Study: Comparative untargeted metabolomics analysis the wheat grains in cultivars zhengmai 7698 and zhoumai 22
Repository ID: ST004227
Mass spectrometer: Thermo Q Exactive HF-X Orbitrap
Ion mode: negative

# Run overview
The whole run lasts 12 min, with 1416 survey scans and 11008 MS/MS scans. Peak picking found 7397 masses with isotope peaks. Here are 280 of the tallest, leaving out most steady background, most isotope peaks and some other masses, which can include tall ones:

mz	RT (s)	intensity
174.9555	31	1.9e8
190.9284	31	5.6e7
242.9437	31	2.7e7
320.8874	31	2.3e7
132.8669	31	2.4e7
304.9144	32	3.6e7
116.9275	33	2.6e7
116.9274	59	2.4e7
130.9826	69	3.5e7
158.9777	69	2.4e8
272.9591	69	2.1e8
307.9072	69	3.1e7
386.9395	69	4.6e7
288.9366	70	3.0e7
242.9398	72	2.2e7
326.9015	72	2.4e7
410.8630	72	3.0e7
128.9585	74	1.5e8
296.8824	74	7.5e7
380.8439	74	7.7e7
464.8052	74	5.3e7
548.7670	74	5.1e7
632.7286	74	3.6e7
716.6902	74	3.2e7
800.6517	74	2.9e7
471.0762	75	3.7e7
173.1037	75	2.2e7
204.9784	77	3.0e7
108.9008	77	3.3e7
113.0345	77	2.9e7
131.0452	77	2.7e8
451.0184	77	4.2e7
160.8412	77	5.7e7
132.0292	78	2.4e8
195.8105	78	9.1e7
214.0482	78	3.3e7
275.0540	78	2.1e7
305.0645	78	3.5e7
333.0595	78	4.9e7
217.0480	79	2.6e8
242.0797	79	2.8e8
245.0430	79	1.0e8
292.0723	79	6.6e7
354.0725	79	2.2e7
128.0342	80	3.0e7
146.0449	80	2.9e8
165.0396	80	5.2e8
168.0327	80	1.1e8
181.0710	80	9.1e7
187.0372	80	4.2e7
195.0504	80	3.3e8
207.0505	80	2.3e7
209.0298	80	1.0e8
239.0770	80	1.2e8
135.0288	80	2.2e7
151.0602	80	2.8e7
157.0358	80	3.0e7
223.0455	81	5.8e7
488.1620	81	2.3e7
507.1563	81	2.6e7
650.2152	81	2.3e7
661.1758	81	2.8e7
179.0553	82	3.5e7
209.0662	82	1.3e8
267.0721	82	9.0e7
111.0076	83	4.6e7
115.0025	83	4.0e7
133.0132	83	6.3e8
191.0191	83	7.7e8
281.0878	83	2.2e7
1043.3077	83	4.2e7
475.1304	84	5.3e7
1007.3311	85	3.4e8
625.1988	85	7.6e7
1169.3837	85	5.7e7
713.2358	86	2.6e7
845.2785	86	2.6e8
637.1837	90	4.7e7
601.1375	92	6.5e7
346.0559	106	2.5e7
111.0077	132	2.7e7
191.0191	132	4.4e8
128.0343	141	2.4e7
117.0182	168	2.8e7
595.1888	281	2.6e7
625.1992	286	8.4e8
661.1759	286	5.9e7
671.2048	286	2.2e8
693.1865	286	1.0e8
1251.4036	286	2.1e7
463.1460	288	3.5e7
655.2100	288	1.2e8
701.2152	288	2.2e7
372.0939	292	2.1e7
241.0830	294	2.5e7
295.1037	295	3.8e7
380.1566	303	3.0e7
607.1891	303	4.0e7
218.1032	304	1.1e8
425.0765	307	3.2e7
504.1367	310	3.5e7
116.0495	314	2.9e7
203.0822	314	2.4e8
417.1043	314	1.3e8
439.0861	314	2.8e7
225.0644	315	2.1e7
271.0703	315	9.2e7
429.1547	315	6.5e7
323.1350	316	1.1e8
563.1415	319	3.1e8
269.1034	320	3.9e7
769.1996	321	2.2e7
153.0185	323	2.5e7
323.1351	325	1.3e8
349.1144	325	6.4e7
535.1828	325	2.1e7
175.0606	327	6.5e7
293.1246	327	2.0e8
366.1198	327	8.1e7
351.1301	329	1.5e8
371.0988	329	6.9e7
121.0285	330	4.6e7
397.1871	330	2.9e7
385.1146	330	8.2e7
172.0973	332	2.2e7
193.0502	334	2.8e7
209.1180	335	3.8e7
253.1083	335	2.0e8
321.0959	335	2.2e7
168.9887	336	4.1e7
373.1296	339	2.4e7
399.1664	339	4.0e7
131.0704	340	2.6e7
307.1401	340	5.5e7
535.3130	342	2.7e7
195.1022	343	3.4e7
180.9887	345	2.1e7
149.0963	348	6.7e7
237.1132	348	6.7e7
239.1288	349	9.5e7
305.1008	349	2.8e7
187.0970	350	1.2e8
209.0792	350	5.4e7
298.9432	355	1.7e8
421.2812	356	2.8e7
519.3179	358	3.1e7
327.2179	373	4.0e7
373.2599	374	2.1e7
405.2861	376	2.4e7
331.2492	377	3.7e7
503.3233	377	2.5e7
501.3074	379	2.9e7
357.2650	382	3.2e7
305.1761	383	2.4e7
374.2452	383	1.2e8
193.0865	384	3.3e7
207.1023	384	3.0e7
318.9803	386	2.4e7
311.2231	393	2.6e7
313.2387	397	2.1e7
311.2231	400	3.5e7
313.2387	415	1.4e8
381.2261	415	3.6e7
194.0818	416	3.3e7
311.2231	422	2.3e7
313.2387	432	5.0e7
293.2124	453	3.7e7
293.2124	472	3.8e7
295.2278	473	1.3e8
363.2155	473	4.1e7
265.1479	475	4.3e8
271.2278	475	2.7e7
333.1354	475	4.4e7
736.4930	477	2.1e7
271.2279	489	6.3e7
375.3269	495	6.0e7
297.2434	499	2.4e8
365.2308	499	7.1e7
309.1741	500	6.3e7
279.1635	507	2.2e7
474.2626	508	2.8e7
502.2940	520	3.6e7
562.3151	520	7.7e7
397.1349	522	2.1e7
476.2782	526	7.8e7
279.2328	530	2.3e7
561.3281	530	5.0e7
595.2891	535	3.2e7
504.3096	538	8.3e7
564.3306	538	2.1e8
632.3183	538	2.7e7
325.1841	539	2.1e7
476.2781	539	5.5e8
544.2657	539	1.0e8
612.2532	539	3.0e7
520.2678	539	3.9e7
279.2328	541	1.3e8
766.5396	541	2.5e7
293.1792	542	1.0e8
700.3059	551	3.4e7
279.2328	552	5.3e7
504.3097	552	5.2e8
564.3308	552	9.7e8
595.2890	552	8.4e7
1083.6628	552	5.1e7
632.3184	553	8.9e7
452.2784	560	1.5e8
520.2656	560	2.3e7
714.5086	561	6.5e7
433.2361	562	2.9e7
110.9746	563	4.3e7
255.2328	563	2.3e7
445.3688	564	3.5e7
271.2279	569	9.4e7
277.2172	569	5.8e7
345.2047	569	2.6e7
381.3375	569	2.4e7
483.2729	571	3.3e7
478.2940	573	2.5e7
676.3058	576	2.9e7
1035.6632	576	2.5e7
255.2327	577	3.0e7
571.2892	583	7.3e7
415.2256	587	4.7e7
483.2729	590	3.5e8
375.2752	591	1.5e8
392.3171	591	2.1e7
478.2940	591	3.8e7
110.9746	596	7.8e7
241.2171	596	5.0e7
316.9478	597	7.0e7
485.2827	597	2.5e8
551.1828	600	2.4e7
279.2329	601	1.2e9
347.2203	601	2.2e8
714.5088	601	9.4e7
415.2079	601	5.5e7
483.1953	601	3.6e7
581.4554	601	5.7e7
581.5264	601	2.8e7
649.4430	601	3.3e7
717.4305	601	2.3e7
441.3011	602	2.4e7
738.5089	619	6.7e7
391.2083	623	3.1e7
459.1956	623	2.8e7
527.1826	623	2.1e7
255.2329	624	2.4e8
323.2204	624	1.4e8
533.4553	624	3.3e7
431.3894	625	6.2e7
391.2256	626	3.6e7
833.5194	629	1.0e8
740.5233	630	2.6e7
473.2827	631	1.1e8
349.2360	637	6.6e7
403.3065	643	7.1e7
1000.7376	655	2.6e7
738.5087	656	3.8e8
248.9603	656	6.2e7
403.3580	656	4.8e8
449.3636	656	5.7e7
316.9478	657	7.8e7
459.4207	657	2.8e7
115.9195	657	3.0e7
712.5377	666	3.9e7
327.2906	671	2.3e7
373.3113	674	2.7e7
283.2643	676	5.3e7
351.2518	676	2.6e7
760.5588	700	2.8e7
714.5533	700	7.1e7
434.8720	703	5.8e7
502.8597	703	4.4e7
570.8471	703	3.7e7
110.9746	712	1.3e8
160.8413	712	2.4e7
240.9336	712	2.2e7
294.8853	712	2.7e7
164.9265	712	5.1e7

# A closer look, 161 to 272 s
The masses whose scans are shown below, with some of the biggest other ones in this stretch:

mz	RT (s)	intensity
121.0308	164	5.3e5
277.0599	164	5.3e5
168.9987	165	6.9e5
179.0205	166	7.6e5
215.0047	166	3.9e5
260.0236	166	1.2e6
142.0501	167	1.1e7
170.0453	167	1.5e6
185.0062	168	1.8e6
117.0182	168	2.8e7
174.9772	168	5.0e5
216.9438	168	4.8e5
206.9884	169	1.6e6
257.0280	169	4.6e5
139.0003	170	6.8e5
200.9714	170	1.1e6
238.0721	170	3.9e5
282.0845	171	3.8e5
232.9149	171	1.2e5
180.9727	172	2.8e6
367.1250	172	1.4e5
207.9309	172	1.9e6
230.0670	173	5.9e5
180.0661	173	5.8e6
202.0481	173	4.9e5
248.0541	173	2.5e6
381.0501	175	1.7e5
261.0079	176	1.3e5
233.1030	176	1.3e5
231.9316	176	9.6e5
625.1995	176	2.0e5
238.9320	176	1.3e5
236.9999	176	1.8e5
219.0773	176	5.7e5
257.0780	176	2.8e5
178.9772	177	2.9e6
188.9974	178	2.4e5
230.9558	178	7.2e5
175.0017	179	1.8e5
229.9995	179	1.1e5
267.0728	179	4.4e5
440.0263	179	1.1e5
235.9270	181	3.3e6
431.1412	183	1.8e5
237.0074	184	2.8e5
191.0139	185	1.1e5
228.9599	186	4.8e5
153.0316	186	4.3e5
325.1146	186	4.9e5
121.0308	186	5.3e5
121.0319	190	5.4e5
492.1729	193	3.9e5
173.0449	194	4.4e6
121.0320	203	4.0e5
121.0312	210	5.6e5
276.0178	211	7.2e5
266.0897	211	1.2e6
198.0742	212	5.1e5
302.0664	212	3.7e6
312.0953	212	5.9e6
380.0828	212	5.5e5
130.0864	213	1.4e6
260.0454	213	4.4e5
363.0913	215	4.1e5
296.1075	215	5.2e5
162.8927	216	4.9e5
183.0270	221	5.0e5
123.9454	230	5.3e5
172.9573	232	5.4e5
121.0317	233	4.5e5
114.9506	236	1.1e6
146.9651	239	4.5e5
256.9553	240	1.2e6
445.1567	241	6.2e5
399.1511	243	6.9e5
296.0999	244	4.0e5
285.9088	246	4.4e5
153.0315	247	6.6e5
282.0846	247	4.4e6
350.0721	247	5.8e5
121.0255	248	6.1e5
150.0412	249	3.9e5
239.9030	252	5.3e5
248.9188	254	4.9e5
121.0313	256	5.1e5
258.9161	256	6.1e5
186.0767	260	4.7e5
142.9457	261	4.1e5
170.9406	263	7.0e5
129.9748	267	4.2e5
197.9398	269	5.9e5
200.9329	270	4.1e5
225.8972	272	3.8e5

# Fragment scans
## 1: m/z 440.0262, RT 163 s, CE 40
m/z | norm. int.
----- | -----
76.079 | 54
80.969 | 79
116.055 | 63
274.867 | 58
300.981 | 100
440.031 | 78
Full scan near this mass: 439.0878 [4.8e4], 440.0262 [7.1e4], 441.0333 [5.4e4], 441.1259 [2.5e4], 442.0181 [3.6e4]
Reads as inorganic or metal-containing ion. Estimated probability 0.65.

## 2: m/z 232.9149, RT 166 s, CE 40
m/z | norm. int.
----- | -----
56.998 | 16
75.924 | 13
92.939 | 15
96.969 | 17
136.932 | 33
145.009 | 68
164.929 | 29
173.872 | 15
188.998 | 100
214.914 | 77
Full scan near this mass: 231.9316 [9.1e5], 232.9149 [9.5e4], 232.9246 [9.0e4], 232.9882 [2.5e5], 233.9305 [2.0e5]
Reads as inorganic or metal-containing ion. A better scan would help confirm this. Estimated probability 0.78. The spectrum may be mixed.

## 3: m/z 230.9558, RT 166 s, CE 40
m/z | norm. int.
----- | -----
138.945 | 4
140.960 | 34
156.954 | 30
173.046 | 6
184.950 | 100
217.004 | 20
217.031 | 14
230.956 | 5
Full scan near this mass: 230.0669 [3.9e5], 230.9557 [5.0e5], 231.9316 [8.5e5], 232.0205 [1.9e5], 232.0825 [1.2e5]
Reads as inorganic or metal-containing ion. Estimated probability 0.80.

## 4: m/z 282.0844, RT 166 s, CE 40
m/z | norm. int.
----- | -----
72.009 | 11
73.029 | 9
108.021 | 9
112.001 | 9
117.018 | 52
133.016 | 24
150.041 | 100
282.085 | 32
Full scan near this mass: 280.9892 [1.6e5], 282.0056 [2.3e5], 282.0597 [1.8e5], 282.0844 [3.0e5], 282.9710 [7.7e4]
Tentatively Guanosine, Nc1nc2c(ncn2C2OC(CO)C(O)C2O)c(=O)[nH]1 or a related isomer (C10H13N5O5, [M-H]-). Estimated probability 0.62. Likely class: Purine nucleosides. The spectrum may be mixed.
Candidates for C10H13N5O5 [M-H]-, with the chance of each:
Guanosine, Nc1nc2c(ncn2C2OC(CO)C(O)C2O)c(=O)[nH]1, p=21%
Crotonoside, Nc1nc(O)nc2c1ncn2C1OC(CO)C(O)C1O, p=3%
something else, p=76%
Annotated peaks:
72.009 C2H2NO2-
73.029 C3H5O2-
117.018 C4H5O4- loss of C6H7N5O
150.041 C5H4N5O- loss of C5H8O4
282.085 C10H12N5O5- (precursor)

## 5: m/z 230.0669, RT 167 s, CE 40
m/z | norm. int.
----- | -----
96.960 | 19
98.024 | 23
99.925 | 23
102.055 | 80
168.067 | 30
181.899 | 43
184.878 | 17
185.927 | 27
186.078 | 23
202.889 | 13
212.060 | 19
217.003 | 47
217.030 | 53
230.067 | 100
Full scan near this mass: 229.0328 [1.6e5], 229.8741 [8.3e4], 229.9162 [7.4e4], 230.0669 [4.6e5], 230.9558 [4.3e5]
Mass differences fit C5H8O4 to 98.024.

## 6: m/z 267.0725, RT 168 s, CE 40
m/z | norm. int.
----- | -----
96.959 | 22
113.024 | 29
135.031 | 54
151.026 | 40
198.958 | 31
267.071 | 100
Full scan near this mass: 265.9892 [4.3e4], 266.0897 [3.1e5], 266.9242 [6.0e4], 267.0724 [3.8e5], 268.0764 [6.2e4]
Tentative composition C10H11N4O5-. Estimated probability 0.62.
Annotated peaks:
113.024 C5H5O3- loss of C5H6N4O2
135.031 C7H5NO2-•
151.026 C5H3N4O2- loss of C5H8O3
267.071 C10H11N4O5- (precursor)

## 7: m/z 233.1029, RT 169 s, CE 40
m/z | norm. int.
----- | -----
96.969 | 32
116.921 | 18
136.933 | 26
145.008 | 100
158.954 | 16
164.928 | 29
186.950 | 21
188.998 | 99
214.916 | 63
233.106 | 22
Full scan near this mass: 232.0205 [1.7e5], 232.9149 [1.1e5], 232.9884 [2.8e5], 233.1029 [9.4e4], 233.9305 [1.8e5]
Reads as inorganic or metal-containing ion. A better scan would help confirm this. Estimated probability 0.78. The spectrum may be mixed.

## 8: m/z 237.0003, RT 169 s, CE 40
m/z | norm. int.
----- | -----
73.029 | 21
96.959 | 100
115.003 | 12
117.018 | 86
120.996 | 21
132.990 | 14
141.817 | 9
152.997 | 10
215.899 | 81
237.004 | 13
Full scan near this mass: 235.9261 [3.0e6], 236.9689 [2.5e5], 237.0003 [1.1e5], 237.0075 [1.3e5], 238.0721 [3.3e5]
No confident match or formula. The spectrum may be mixed.

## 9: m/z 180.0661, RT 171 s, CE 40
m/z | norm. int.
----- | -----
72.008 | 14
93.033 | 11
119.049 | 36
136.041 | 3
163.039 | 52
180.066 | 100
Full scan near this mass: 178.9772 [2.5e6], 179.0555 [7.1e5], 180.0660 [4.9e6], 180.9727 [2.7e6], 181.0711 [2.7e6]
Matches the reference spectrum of Tyrosine. Formula C9H11NO3, ion [M-H]-, structure NC(Cc1ccc(O)cc1)C(=O)O. The isomer 3-Hydroxyphenylalanine (NC(Cc1cccc(O)c1)C(=O)O) fits about as well. (Organic acids and derivatives / Carboxylic acids and derivatives).
Annotated peaks:
72.008 C2H2NO2- loss of C7H8O
93.033 C6H5O- loss of C3H5NO2
119.049 C8H7O- loss of CH3NO2
163.039 C9H7O3- loss of NH3
180.066 C9H10NO3- (precursor)

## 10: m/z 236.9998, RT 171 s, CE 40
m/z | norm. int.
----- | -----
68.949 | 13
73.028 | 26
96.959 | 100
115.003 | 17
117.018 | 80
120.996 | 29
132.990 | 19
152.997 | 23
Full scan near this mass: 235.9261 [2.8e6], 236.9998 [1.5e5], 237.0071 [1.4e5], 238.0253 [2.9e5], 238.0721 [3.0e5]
Tentative composition C6H3F6O3-. This spectrum alone may not be enough to confirm it. Some main peaks are unassigned, so the spectrum may be mixed. The spectrum may be mixed.

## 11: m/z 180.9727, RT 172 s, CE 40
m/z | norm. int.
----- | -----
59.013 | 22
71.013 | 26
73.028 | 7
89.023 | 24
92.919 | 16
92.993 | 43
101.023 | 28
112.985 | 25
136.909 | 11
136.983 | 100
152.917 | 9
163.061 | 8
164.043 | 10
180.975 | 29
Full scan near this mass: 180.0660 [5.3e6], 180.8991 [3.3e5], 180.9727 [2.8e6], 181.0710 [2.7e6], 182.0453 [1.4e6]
Mass differences fit CO2 to 136.983. Candidate ion formulas, none certain: C4H6O4PS- 0.27. The spectrum may be mixed.

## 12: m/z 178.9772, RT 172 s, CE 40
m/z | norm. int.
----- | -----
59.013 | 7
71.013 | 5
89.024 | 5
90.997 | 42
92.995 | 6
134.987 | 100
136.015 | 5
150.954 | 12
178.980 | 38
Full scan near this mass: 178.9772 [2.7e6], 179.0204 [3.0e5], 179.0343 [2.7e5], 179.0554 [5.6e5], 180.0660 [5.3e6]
Mass differences fit CO2 to 134.987.

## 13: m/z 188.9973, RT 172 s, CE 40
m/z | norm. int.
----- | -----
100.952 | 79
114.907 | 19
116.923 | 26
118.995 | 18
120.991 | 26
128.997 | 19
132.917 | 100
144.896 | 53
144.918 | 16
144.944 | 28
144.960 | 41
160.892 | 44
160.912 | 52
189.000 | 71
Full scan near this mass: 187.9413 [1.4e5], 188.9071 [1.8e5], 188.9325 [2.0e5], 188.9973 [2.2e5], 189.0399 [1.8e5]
Reads as inorganic or metal-containing ion. Estimated probability 0.80. The spectrum may be mixed.

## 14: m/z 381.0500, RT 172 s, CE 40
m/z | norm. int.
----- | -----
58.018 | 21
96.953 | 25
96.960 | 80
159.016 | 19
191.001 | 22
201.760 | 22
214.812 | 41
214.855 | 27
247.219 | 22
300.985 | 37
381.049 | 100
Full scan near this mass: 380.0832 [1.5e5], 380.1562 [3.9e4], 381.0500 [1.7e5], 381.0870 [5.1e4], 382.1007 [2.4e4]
Reads as inorganic or metal-containing ion. Estimated probability 0.65.

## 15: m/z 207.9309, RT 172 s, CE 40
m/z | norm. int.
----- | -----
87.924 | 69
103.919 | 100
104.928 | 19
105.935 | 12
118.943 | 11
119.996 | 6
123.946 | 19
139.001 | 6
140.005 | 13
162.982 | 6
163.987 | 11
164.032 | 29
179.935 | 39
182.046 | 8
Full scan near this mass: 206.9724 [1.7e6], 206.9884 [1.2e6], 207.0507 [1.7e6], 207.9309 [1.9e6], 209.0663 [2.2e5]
Reads as inorganic or metal-containing ion. Estimated probability 0.80.

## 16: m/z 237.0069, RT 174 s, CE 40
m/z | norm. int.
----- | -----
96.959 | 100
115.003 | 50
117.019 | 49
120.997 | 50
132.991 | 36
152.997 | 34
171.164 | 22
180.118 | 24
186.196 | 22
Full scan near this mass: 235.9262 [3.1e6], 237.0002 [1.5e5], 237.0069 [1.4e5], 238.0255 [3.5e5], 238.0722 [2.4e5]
Likely formula C7H10O7S ([M-H]-, ion C7H9O7S-). A better scan would help confirm this. Estimated probability 0.84. The spectrum may be mixed.
Candidates for C7H10O7S [M-H]-, with the chance of each:
O=C(O)CC(SCC(O)C(=O)O)C(=O)O (in silico), p=15%
something else, p=85%
Annotated peaks:
96.959 HO4S- loss of C7H8O3
115.003 C4H3O4- loss of C3H6O3S
117.019 C4H5O4- loss of C3H4O3S

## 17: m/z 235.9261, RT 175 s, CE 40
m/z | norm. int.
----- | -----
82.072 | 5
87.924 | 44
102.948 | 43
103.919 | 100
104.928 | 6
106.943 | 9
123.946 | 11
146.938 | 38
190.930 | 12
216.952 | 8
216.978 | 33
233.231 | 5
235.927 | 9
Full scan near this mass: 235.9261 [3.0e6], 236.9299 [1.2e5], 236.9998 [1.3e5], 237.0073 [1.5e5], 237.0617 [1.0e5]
Reads as inorganic or metal-containing ion. Estimated probability 0.80.

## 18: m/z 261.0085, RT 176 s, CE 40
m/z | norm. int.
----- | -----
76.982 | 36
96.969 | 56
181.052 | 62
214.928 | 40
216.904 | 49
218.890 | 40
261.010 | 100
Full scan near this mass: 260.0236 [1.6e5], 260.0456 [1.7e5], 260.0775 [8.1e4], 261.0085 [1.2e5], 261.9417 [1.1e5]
Reads as inorganic or metal-containing ion. Estimated probability 0.65. The spectrum may be mixed.

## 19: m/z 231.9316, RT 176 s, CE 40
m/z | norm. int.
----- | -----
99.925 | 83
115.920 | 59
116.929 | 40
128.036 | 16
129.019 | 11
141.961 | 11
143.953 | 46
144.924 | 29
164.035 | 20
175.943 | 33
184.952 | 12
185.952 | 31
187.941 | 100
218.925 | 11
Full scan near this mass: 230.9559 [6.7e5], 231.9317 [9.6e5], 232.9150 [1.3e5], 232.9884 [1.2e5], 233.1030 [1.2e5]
Reads as inorganic or metal-containing ion. Estimated probability 0.80.

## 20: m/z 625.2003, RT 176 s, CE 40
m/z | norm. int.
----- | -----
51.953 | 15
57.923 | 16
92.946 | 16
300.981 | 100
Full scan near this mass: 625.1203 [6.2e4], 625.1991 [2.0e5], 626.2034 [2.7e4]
Tentative composition C25H37O18-. A better scan would help confirm this. Estimated probability 0.70.

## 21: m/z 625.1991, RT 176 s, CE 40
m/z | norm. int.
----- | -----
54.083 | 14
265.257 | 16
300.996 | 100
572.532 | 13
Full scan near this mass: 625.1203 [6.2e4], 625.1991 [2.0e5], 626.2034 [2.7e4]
Tentative composition C25H37O18-. A better scan would help confirm this. Estimated probability 0.70.

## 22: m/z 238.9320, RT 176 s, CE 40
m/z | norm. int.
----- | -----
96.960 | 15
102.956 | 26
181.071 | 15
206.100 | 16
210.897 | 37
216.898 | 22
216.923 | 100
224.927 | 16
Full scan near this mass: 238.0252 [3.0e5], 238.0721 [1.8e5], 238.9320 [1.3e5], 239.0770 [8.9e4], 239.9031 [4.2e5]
Reads as inorganic or metal-containing ion. Estimated probability 0.65. The spectrum may be mixed.

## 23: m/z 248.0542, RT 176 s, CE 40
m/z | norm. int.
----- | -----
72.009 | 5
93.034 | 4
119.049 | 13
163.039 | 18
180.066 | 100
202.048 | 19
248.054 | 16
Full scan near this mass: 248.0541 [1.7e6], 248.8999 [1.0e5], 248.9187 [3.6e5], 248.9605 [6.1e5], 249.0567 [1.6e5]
Appears at about the same time as scan 9, and the two masses fit one molecule, C9H11NO3, as [M-H]- there and [M-H+HCOONa]- here. The ion is then C10H11NNaO5-.
Annotated peaks:
72.009 C2H2NO2- loss of C8H9NaO3
93.034 C6H5O- loss of C4H6NNaO4
119.049 C8H7O- loss of C2H4NNaO4
163.039 C9H7O3- loss of CH4NNaO2
180.066 C9H10NO3- loss of CHNaO2
248.054 C10H11NNaO5- (precursor)

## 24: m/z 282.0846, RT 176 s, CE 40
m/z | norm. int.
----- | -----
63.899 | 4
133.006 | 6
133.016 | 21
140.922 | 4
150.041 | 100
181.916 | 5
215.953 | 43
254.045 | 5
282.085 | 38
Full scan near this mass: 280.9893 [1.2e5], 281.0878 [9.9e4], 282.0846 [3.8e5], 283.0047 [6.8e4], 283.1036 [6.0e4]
Likely formula C10H13N5O5 ([M-H]-, ion C10H12N5O5-). Estimated probability 0.72.
Candidates for C10H13N5O5 [M-H]-, with the chance of each:
Crotonoside, Nc1nc(O)nc2c1ncn2C1OC(CO)C(O)C1O, p=23%
Guanosine, Nc1nc2c(ncn2C2OC(CO)C(O)C2O)c(=O)[nH]1, p=15%
Nc1c2ncn(C3OC(CO)C(O)C3O)c2nc[n+]1[O-], p=4%
something else, p=58%
Annotated peaks:
150.041 C5H4N5O- loss of C5H8O4
282.085 C10H12N5O5- (precursor)

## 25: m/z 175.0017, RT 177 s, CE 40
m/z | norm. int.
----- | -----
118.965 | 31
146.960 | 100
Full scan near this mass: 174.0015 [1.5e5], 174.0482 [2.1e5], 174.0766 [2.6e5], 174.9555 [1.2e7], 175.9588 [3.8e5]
Reads as inorganic or metal-containing ion. Estimated probability 0.80. The spectrum may be mixed.

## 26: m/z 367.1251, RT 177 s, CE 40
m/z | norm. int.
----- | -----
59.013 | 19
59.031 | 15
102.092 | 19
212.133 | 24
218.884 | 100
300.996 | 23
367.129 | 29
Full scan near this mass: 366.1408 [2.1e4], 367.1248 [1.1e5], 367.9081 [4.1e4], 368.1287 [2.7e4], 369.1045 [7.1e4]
Unknown.

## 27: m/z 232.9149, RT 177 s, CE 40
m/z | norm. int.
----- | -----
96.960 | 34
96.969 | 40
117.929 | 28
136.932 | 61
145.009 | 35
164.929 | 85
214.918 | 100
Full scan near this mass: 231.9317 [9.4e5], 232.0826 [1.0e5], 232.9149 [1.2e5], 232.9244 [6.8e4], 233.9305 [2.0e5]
Reads as inorganic or metal-containing ion. Estimated probability 0.80. The spectrum may be mixed.

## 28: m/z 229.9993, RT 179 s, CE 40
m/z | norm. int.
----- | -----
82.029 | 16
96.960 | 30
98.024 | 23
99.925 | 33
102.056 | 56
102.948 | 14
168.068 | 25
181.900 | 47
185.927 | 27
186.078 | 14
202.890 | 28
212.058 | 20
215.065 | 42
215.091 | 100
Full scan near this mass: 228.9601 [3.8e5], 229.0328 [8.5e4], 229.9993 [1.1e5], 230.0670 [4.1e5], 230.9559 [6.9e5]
No confident match or formula. The spectrum may be mixed.

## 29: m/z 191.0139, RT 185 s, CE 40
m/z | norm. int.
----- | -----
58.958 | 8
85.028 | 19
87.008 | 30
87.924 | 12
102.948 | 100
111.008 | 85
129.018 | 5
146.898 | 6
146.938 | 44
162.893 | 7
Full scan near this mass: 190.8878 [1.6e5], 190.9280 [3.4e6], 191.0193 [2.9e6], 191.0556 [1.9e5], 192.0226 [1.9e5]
Unassigned. The spectrum may be mixed.

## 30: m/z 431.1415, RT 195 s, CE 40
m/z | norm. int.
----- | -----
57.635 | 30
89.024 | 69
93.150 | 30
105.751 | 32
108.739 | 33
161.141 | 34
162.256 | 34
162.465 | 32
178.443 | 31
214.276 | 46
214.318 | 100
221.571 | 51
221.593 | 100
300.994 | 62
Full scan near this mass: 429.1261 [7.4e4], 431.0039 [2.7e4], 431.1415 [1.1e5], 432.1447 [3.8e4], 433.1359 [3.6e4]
Tentative composition C15H27O14-. A better scan would help confirm this. Some main peaks are unassigned, so the spectrum may be mixed.

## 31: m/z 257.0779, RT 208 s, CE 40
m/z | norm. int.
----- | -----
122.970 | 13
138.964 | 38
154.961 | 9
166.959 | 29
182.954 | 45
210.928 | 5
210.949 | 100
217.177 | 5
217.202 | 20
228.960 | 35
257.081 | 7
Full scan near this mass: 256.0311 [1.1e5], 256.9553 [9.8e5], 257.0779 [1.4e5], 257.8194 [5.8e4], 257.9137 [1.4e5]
Reads as inorganic or metal-containing ion. Estimated probability 0.80. The spectrum may be mixed.

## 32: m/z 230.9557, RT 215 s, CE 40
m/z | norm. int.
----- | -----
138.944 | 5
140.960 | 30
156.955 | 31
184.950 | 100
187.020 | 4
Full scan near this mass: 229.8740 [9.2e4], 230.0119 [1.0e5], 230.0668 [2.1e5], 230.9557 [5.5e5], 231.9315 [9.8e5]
Mass differences fit CH2O2 to 184.950, C2H2O3 to 156.955.

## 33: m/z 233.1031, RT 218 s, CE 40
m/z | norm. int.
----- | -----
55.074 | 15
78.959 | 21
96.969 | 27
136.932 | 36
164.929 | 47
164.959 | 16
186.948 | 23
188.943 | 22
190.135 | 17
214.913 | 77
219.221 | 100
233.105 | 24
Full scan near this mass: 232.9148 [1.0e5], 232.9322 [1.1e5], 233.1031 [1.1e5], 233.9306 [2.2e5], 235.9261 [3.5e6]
Reads as inorganic or metal-containing ion. A better scan would help confirm this. Estimated probability 0.78. The spectrum may be mixed.

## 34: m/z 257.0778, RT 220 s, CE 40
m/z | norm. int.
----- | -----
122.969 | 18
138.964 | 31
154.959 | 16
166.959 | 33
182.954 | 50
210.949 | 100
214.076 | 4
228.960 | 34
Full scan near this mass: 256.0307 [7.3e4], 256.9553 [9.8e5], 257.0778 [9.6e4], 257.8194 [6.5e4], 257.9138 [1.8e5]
Reads as inorganic or metal-containing ion. Estimated probability 0.80. The spectrum may be mixed.

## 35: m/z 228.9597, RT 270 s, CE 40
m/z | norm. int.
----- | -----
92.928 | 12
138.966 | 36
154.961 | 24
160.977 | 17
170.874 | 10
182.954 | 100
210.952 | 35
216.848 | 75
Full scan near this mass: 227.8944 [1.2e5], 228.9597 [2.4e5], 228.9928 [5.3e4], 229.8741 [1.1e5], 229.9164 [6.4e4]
Reads as inorganic or metal-containing ion. Estimated probability 0.80.

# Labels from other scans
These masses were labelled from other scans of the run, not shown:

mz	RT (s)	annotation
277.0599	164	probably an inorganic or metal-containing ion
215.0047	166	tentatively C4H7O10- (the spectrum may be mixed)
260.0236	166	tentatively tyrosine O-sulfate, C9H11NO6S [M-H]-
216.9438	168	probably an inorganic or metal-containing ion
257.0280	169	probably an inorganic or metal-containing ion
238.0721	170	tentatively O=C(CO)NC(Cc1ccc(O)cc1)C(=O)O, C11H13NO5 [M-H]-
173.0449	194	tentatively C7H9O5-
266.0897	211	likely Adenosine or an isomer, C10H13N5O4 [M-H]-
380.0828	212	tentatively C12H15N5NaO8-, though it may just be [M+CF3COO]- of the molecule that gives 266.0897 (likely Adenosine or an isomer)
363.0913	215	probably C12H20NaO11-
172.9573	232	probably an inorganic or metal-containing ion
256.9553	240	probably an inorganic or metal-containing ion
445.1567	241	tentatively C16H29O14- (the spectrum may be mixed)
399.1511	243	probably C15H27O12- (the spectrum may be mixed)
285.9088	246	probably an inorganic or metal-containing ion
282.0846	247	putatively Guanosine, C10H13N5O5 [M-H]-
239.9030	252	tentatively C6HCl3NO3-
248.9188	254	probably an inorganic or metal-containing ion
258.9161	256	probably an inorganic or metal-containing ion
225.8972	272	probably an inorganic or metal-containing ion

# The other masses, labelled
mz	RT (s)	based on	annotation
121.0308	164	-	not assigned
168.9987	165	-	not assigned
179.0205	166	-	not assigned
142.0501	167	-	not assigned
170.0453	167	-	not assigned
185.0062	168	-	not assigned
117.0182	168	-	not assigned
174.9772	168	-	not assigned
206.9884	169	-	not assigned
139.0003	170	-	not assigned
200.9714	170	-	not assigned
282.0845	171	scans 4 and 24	tentatively Guanosine or an isomer, C10H13N5O5 [M-H]- (the spectrum may be mixed)
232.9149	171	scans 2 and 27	probably an inorganic or metal-containing ion
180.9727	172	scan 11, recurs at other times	not assigned (perhaps background, or a peak's tail)
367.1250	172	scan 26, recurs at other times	not assigned (perhaps background, or a peak's tail)
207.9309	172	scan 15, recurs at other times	probably an inorganic or metal-containing ion (perhaps background, or a peak's tail)
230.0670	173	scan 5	not assigned
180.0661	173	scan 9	putatively Tyrosine or an isomer, C9H11NO3 [M-H]-
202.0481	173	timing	probably [M+Na-2H]- of the molecule that gives 180.0661 (putatively Tyrosine or an isomer)
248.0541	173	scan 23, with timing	probably [M-H+HCOONa]- of the molecule that gives 180.0661 (putatively Tyrosine or an isomer)
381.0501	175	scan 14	probably an inorganic or metal-containing ion
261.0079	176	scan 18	probably an inorganic or metal-containing ion
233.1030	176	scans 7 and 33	probably an inorganic or metal-containing ion
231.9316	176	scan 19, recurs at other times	probably an inorganic or metal-containing ion (perhaps background, or a peak's tail)
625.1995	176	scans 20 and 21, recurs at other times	tentatively C25H37O18- (perhaps background, or a peak's tail)
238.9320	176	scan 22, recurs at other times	probably an inorganic or metal-containing ion (perhaps background, or a peak's tail)
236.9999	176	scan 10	tentatively C6H3F6O3- (the spectrum may be mixed)
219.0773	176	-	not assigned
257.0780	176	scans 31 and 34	probably an inorganic or metal-containing ion
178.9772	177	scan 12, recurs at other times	not assigned (perhaps background, or a peak's tail)
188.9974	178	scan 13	probably an inorganic or metal-containing ion
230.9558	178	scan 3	probably an inorganic or metal-containing ion
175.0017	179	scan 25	probably an inorganic or metal-containing ion
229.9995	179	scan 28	not assigned
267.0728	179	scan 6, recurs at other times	tentatively C10H11N4O5- (perhaps background, or a peak's tail)
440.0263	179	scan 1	probably an inorganic or metal-containing ion
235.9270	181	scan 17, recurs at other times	probably an inorganic or metal-containing ion (perhaps background, or a peak's tail)
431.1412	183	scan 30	tentatively C15H27O14- (the spectrum may be mixed)
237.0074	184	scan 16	probably C7H10O7S [M-H]- (the spectrum may be mixed)
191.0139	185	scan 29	not assigned
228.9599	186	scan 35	probably an inorganic or metal-containing ion
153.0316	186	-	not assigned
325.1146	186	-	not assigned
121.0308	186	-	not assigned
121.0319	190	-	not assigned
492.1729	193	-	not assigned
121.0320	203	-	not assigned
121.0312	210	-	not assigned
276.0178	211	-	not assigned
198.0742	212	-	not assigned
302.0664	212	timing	probably [M+Cl]- of the molecule that gives 266.0897 (likely Adenosine or an isomer)
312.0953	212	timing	probably [M+HCOO]- of the molecule that gives 266.0897 (likely Adenosine or an isomer)
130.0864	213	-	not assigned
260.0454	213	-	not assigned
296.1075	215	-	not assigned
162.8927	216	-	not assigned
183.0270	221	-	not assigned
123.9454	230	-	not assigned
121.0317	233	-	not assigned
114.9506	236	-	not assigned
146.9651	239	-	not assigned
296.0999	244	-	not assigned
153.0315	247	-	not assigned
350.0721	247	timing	probably [M-H+HCOONa]- of the molecule that gives 282.0846 (putatively Guanosine)
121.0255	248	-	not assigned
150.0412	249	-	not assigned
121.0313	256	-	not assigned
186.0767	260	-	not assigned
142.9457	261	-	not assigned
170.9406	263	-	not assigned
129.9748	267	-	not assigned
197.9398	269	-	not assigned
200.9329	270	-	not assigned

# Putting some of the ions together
- At 173 s, 3 masses probably come from one molecule, putatively Tyrosine or an isomer (C9H11NO3): 180.0661 [M-H]-, 202.0481 [M+Na-2H]- and 248.0541 [M-H+HCOONa]-.
- At 211 s, 3 masses probably come from one molecule, likely Adenosine or an isomer (C10H13N5O4): 266.0897 [M-H]-, 312.0953 [M+HCOO]- and 302.0664 [M+Cl]-.
- At 247 s, 2 masses probably come from one molecule, putatively Guanosine (C10H13N5O5): 282.0846 [M-H]- and 350.0721 [M-H+HCOONa]-.